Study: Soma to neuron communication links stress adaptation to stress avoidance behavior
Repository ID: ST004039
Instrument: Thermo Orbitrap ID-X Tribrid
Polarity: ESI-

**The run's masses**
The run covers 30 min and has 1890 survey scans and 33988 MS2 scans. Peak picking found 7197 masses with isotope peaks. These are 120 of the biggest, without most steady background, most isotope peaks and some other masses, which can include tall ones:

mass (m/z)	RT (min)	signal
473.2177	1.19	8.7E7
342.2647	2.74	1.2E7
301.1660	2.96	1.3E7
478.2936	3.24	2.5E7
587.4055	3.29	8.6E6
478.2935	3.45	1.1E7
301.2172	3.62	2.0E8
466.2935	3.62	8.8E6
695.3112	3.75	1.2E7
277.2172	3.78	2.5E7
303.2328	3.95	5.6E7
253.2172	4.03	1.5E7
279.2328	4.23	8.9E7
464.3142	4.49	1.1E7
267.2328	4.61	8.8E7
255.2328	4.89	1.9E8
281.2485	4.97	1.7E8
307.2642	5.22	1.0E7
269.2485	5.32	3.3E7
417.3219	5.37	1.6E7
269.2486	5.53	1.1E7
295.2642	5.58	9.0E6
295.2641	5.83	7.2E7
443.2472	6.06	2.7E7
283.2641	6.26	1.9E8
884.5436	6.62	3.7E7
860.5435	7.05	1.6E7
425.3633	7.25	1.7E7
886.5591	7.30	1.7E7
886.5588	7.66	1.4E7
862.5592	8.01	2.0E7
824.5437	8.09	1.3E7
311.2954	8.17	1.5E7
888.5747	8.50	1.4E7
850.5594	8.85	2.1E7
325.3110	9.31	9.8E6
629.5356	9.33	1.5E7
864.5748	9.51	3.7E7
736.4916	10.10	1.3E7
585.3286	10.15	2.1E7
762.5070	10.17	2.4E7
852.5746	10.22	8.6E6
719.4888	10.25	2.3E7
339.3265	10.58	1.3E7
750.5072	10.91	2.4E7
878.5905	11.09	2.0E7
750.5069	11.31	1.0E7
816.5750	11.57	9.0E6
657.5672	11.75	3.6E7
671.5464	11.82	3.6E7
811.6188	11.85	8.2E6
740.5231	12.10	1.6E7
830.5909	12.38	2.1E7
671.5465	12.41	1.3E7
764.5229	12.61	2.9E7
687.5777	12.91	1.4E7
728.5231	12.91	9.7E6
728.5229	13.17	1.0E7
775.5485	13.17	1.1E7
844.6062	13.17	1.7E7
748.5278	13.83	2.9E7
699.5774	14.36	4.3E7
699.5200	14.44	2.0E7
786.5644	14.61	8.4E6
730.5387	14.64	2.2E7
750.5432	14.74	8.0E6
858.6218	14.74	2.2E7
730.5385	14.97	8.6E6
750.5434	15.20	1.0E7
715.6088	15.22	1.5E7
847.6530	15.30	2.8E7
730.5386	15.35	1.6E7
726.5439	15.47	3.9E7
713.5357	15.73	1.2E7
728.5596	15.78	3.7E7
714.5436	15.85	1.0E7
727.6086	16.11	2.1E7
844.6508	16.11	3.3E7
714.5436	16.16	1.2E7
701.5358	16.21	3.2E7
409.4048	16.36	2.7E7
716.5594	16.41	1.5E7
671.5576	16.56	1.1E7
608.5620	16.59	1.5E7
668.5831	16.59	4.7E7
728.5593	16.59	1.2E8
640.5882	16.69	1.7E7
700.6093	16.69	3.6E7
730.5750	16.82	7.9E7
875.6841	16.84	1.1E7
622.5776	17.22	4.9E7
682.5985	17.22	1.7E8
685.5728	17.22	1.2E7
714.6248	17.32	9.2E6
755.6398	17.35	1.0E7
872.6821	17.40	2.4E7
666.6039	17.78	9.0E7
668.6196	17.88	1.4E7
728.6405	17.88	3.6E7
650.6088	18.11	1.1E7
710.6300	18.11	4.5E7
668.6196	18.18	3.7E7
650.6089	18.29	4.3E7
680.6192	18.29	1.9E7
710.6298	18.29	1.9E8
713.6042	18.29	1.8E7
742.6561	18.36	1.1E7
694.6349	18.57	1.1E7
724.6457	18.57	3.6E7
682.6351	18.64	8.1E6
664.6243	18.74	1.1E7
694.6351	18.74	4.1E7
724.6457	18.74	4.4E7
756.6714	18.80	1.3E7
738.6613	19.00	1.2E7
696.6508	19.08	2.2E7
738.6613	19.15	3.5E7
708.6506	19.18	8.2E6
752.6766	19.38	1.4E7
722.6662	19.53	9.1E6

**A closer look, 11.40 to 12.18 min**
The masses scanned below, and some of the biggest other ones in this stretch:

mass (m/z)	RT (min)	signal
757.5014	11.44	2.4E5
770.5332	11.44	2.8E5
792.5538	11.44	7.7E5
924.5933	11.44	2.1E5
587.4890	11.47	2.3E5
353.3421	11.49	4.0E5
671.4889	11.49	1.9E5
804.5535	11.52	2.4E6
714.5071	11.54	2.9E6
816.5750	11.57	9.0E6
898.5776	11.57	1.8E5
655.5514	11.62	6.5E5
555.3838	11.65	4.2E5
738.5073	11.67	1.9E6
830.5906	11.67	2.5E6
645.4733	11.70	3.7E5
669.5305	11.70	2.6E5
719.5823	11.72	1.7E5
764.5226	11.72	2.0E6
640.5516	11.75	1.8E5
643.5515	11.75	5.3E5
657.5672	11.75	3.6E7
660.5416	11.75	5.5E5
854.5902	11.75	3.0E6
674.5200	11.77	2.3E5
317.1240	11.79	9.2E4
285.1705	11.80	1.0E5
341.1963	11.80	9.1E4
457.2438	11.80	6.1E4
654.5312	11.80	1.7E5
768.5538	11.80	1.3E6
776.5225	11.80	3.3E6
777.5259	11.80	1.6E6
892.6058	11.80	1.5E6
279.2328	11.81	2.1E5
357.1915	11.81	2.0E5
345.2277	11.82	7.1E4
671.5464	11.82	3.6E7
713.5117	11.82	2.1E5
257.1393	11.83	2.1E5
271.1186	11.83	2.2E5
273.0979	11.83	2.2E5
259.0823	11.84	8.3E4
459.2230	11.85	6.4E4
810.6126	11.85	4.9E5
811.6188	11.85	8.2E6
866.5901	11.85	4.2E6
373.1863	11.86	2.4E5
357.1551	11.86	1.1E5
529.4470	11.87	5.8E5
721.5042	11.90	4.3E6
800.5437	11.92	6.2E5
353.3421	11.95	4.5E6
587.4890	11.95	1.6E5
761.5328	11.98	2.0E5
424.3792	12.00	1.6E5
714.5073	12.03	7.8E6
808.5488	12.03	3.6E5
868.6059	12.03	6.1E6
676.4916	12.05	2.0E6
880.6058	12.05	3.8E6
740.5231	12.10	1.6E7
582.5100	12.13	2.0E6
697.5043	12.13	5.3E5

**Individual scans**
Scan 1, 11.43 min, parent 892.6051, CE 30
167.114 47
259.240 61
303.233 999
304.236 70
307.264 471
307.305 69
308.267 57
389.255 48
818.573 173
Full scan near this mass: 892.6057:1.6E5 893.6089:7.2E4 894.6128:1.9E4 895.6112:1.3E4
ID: PC 20:2_20:4, C48H84NO8P, [M+CH3COO]-; phosphatidylcholine by its class-specific fragments.
Assigned peaks: m/z 389.255 C20H37O7-; m/z 307.264 C20H35O2-; m/z 303.233 C20H31O2-

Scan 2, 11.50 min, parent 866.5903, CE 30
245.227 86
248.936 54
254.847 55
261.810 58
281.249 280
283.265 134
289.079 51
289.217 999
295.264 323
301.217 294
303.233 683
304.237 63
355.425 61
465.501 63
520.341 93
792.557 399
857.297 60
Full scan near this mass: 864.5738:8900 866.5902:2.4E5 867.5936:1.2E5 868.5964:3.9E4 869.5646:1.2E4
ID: Fragments are those of a phosphatidylcholine. Mass fits PC 38:5, C46H82NO8P, as [M+CH3COO]-.
Assigned peaks: m/z 520.341 C26H51NO7P-; m/z 303.233 C20H31O2-; m/z 301.217 C20H29O2-; m/z 295.264 C19H35O2-; m/z 289.217 C19H29O2-; m/z 283.265 C18H35O2-; m/z 281.249 C18H33O2-; m/z 245.227 C18H29-

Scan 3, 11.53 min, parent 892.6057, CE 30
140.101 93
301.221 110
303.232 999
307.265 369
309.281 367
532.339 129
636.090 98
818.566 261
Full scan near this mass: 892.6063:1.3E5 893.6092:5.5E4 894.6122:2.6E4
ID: Lipid: PC 20:2_20:4 (C48H84NO8P, [M+CH3COO]-).
Assigned peaks: m/z 532.339 C27H51NO7P-; m/z 309.281 C20H37O2-; m/z 303.232 C20H31O2-

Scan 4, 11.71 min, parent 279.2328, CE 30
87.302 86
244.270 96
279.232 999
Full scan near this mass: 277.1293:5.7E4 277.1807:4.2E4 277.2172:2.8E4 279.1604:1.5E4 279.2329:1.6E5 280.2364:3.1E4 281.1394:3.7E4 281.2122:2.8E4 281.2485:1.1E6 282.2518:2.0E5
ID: Composition C18H31O2-; not identified further. Possibly formed in the source.

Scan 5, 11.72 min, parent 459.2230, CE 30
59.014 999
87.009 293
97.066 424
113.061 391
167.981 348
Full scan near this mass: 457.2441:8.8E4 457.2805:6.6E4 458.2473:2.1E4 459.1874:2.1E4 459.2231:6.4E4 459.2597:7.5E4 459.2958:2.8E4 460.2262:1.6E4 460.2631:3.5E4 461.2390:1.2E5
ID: Best ion formula, uncertain: C22H35O10-. A better scan would help confirm this. Confidence 0.73. The spectrum may be mixed.
Assigned peaks: m/z 113.061 C6H9O2-; m/z 97.066 C6H9O-; m/z 87.009 C3H3O3-; m/z 59.014 C2H3O2-

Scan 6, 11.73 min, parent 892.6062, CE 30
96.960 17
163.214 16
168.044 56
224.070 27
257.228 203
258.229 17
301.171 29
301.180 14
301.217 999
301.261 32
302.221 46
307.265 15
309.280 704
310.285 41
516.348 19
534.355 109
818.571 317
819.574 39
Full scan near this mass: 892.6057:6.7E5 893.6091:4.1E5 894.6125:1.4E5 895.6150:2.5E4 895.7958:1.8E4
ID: Fragments are those of a phosphatidylcholine. Mass fits PC 20:1_20:5, C48H84NO8P, as [M+CH3COO]-.
Assigned peaks: m/z 818.571 C47H81NO8P- loss of C3H6O2; m/z 534.355 C27H53NO7P-; m/z 309.280 C20H37O2-; m/z 301.217 C20H29O2-; m/z 257.228 C19H29-; m/z 168.044 C4H11NO4P-

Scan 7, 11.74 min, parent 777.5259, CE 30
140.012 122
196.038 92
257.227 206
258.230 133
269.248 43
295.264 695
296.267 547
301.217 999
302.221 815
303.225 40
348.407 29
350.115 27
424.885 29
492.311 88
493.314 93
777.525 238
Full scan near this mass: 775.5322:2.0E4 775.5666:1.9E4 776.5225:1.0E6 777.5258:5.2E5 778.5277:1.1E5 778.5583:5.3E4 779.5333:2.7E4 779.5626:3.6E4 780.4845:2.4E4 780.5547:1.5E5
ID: Best ion formula, uncertain: C44H75NO8P-.

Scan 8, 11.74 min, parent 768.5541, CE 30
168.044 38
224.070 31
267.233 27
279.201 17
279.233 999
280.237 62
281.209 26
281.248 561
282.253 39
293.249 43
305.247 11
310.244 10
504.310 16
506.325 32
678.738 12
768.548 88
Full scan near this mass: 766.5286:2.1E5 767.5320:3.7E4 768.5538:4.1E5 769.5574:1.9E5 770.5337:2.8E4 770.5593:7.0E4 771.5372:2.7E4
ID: C43H79NO8P-; most likely C43H80NO8P as [M-H]-. No structure assigned. Confidence 0.99. Class: Glycerophospholipids.
Structure candidates for C43H80NO8P [M-H]-, most likely first: PE-NMe2(18:2(9Z,12Z)/18:1(9Z)), CCCCCC=CCC=CCCCCCCCC(=O)OCC(COP(=O)(O)OCCN(C)C)OC(=O)CCCCCCCC=CCCCCCCCC 0.14; PE-NMe2(18:1(9Z)/18:2(9Z,12Z)), CCCCCC=CCC=CCCCCCCCC(=O)OC(COC(=O)CCCCCCCC=CCCCCCCCC)COP(=O)(O)OCCN(C)C 0.03; none of these 0.83
Assigned peaks: m/z 768.548 precursor; m/z 293.249 C19H33O2-; m/z 281.248 C18H33O2-; m/z 279.233 C18H31O2-

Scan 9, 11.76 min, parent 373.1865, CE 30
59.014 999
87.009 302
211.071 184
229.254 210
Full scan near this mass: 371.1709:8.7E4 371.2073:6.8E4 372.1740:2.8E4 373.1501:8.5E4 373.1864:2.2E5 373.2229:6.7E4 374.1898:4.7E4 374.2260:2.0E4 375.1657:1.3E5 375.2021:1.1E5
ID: Composition C18H29O8-; not identified further. Confidence 0.90.
Assigned peaks: m/z 87.009 C3H3O3-; m/z 59.014 C2H3O2-

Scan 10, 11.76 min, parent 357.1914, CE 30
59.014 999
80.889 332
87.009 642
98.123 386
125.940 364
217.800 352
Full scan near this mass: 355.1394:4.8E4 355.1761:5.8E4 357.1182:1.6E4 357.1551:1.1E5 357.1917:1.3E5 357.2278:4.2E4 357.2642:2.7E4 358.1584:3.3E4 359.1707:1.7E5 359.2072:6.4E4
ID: Best ion formula, uncertain: C18H29O7-. Confidence 0.77. The spectrum may be mixed.
Assigned peaks: m/z 87.009 C3H3O3-; m/z 59.014 C2H3O2-

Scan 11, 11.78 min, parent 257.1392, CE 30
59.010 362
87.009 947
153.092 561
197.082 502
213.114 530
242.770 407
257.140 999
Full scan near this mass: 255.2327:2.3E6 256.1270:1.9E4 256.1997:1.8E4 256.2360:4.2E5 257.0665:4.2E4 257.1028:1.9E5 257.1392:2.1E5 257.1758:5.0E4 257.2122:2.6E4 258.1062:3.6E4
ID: Composition C13H21O5-; not identified further. Confidence 0.98.
Assigned peaks: m/z 257.140 precursor; m/z 213.114 C11H17O4- loss of C2H4O; m/z 197.082 C10H13O4- loss of C3H8O; m/z 153.092 C9H13O2- loss of C4H8O3; m/z 87.009 C3H3O3- loss of C10H18O2

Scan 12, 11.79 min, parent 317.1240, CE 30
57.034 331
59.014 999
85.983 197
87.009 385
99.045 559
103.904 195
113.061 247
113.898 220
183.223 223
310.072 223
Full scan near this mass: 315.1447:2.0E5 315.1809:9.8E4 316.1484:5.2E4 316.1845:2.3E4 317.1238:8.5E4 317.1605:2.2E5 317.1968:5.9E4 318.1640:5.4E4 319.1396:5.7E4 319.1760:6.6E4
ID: Best ion formula, uncertain: C14H21O8-. Confidence 0.57. The spectrum may be mixed.
Assigned peaks: m/z 113.061 C6H9O2-; m/z 99.045 C5H7O2-; m/z 87.009 C3H3O3-; m/z 59.014 C2H3O2-; m/z 57.034 C3H5O-

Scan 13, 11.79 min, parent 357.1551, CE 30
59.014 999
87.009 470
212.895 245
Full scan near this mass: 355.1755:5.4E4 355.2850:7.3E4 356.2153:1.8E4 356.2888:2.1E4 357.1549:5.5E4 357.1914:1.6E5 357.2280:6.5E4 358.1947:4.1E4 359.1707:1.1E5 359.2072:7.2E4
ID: Composition C17H25O8-; not identified further. Confidence 0.93.
Assigned peaks: m/z 87.009 C3H3O3-; m/z 59.014 C2H3O2-

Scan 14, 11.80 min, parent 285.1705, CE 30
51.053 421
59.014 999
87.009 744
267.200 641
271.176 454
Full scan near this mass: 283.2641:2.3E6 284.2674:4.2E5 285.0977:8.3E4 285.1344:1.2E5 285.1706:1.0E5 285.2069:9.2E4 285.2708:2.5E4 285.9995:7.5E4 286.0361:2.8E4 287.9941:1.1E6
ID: Composition C15H25O5-; not identified further. Confidence 0.98.
Assigned peaks: m/z 87.009 C3H3O3- loss of C12H22O2; m/z 59.014 C2H3O2-

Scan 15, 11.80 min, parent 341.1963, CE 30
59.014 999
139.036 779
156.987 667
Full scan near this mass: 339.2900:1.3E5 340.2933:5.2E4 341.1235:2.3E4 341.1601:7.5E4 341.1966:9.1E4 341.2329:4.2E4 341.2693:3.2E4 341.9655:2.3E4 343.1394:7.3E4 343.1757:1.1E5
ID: Best ion formula, uncertain: C18H29O6-. The spectrum may be mixed.

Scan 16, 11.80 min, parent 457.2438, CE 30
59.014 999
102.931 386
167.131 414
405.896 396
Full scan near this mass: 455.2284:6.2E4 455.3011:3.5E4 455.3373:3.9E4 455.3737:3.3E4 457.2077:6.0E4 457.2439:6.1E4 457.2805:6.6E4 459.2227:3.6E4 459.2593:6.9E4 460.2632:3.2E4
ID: Best ion formula, uncertain: C23H37O9-. A better scan would help confirm this. Some main peaks are unassigned, so the spectrum may be mixed. The spectrum may be mixed.

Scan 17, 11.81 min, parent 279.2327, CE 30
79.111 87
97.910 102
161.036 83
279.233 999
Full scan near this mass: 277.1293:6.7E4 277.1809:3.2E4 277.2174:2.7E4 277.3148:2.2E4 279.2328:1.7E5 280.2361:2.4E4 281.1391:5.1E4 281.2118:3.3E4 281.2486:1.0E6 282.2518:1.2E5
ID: Composition C18H31O2-; not identified further. Possibly formed in the source.

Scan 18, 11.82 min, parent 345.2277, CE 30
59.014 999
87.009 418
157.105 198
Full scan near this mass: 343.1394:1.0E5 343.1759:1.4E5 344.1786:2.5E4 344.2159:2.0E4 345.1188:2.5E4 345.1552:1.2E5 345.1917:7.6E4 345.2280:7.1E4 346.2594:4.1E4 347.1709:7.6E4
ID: Composition C18H33O6-; not identified further. Confidence 0.98.
Assigned peaks: m/z 87.009 C3H3O3-; m/z 59.014 C2H3O2-

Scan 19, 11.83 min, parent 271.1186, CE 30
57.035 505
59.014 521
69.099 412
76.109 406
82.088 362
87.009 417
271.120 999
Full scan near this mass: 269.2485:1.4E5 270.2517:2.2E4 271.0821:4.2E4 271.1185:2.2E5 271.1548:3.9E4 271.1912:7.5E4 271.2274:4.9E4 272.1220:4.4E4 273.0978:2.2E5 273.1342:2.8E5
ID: Composition C13H19O6-; not identified further. Confidence 0.99.
Assigned peaks: m/z 271.120 precursor; m/z 87.009 C3H3O3- loss of C10H16O3; m/z 59.014 C2H3O2-; m/z 57.035 C3H5O-

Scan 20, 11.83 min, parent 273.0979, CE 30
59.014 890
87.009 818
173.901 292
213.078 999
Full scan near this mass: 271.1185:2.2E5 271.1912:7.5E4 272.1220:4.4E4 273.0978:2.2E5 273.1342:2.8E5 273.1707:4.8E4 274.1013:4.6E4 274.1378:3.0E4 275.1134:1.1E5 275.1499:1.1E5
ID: Composition C12H17O7-; not identified further. Confidence 0.99.
Assigned peaks: m/z 213.078 C10H13O5- loss of C2H4O2; m/z 87.009 C3H3O3- loss of C9H14O4; m/z 59.014 C2H3O2-

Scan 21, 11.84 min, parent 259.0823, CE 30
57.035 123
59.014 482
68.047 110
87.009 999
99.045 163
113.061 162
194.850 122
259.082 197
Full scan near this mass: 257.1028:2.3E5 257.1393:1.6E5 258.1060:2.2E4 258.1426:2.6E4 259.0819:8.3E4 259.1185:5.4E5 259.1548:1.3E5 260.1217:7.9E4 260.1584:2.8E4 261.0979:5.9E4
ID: Composition C11H15O7-; not identified further. Confidence 0.99.
Assigned peaks: m/z 259.082 precursor; m/z 113.061 C6H9O2- loss of C5H6O5; m/z 99.045 C5H7O2- loss of C6H8O5; m/z 87.009 C3H3O3- loss of C8H12O4; m/z 59.014 C2H3O2-; m/z 57.035 C3H5O-

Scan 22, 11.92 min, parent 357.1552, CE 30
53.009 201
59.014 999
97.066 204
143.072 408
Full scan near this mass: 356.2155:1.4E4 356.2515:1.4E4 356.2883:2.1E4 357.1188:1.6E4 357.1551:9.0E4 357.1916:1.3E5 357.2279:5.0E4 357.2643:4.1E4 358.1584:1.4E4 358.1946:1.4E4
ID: Composition C17H25O8-; not identified further. Confidence 0.96.
Assigned peaks: m/z 143.072 C7H11O3-; m/z 97.066 C6H9O-; m/z 59.014 C2H3O2-

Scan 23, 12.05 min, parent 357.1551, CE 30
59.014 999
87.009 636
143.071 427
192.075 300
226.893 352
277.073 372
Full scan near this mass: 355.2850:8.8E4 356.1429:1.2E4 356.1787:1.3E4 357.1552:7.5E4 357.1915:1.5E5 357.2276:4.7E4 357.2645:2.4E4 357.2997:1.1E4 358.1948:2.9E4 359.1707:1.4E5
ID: Composition C17H25O8-; not identified further. Confidence 0.96.
Assigned peaks: m/z 143.071 C7H11O3-; m/z 87.009 C3H3O3-; m/z 59.014 C2H3O2-

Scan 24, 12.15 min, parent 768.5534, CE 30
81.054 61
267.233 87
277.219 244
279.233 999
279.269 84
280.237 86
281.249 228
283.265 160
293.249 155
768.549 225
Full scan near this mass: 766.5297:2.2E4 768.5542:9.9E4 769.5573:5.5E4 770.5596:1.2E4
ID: Lipid PE 38:3 (C43H80NO8P, [M-H]-); chains and positions are not fixed. Confidence 0.95.
Assigned peaks: m/z 768.549 precursor; m/z 293.249 C19H33O2-; m/z 283.265 C18H35O2-; m/z 281.249 C18H33O2-; m/z 279.269 C19H35O-; m/z 279.233 C18H31O2-; m/z 267.233 C17H31O2-

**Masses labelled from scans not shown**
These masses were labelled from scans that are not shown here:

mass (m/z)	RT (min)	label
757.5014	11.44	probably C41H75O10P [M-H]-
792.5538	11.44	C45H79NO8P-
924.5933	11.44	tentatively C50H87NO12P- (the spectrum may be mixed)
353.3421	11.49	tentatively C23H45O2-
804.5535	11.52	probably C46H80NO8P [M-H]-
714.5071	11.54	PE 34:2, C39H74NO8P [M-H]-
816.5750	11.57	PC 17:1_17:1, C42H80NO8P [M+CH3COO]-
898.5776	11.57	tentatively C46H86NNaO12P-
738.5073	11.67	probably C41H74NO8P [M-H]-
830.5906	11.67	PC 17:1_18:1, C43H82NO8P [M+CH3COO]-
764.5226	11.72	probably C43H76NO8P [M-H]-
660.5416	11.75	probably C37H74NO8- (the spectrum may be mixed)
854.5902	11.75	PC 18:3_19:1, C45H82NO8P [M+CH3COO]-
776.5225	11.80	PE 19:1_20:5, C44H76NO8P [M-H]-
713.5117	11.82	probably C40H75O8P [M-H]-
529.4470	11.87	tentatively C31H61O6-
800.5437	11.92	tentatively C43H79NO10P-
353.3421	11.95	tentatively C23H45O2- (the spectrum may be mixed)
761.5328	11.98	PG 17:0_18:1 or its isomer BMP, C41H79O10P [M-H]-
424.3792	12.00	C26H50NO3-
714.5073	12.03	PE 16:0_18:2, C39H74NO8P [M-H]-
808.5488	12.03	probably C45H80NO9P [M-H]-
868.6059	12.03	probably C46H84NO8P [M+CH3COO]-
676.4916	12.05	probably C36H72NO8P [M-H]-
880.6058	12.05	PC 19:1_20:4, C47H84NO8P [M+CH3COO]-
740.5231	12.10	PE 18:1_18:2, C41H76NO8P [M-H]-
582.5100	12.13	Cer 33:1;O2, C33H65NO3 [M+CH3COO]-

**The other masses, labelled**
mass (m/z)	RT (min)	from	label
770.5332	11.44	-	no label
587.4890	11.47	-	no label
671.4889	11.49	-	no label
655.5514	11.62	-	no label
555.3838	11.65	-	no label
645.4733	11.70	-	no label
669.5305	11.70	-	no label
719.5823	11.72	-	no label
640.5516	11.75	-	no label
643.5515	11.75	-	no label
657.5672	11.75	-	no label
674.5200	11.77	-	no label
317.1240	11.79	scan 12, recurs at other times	tentatively C14H21O8- (the spectrum may be mixed) (perhaps background, or a peak's tail)
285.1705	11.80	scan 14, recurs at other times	C15H25O5- (perhaps background, or a peak's tail)
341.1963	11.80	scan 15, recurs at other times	tentatively C18H29O6- (the spectrum may be mixed) (perhaps background, or a peak's tail)
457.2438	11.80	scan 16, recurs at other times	tentatively C23H37O9- (the spectrum may be mixed) (perhaps background, or a peak's tail)
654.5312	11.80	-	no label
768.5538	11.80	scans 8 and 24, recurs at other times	PE 38:3, C43H80NO8P [M-H]- (perhaps background, or a peak's tail)
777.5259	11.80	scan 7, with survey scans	probably an isotope peak of 776.5225
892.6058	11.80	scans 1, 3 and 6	PC 20:2_20:4, C48H84NO8P [M+CH3COO]-
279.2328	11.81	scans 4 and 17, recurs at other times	probably C18H31O2- (perhaps background, or a peak's tail)
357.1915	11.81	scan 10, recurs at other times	tentatively C18H29O7- (the spectrum may be mixed) (perhaps background, or a peak's tail)
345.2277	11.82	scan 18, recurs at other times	C18H33O6- (perhaps background, or a peak's tail)
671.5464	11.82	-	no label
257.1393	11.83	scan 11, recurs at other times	C13H21O5- (perhaps background, or a peak's tail)
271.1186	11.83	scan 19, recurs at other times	C13H19O6- (perhaps background, or a peak's tail)
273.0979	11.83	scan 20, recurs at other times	C12H17O7- (perhaps background, or a peak's tail)
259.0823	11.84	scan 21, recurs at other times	C11H15O7- (perhaps background, or a peak's tail)
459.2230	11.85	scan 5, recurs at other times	tentatively C22H35O10- (the spectrum may be mixed) (perhaps background, or a peak's tail)
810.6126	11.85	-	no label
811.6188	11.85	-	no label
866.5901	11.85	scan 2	PC 38:5, C46H82NO8P [M+CH3COO]-
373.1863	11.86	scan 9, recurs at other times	C18H29O8- (perhaps background, or a peak's tail)
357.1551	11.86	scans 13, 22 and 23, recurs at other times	C17H25O8- (perhaps background, or a peak's tail)
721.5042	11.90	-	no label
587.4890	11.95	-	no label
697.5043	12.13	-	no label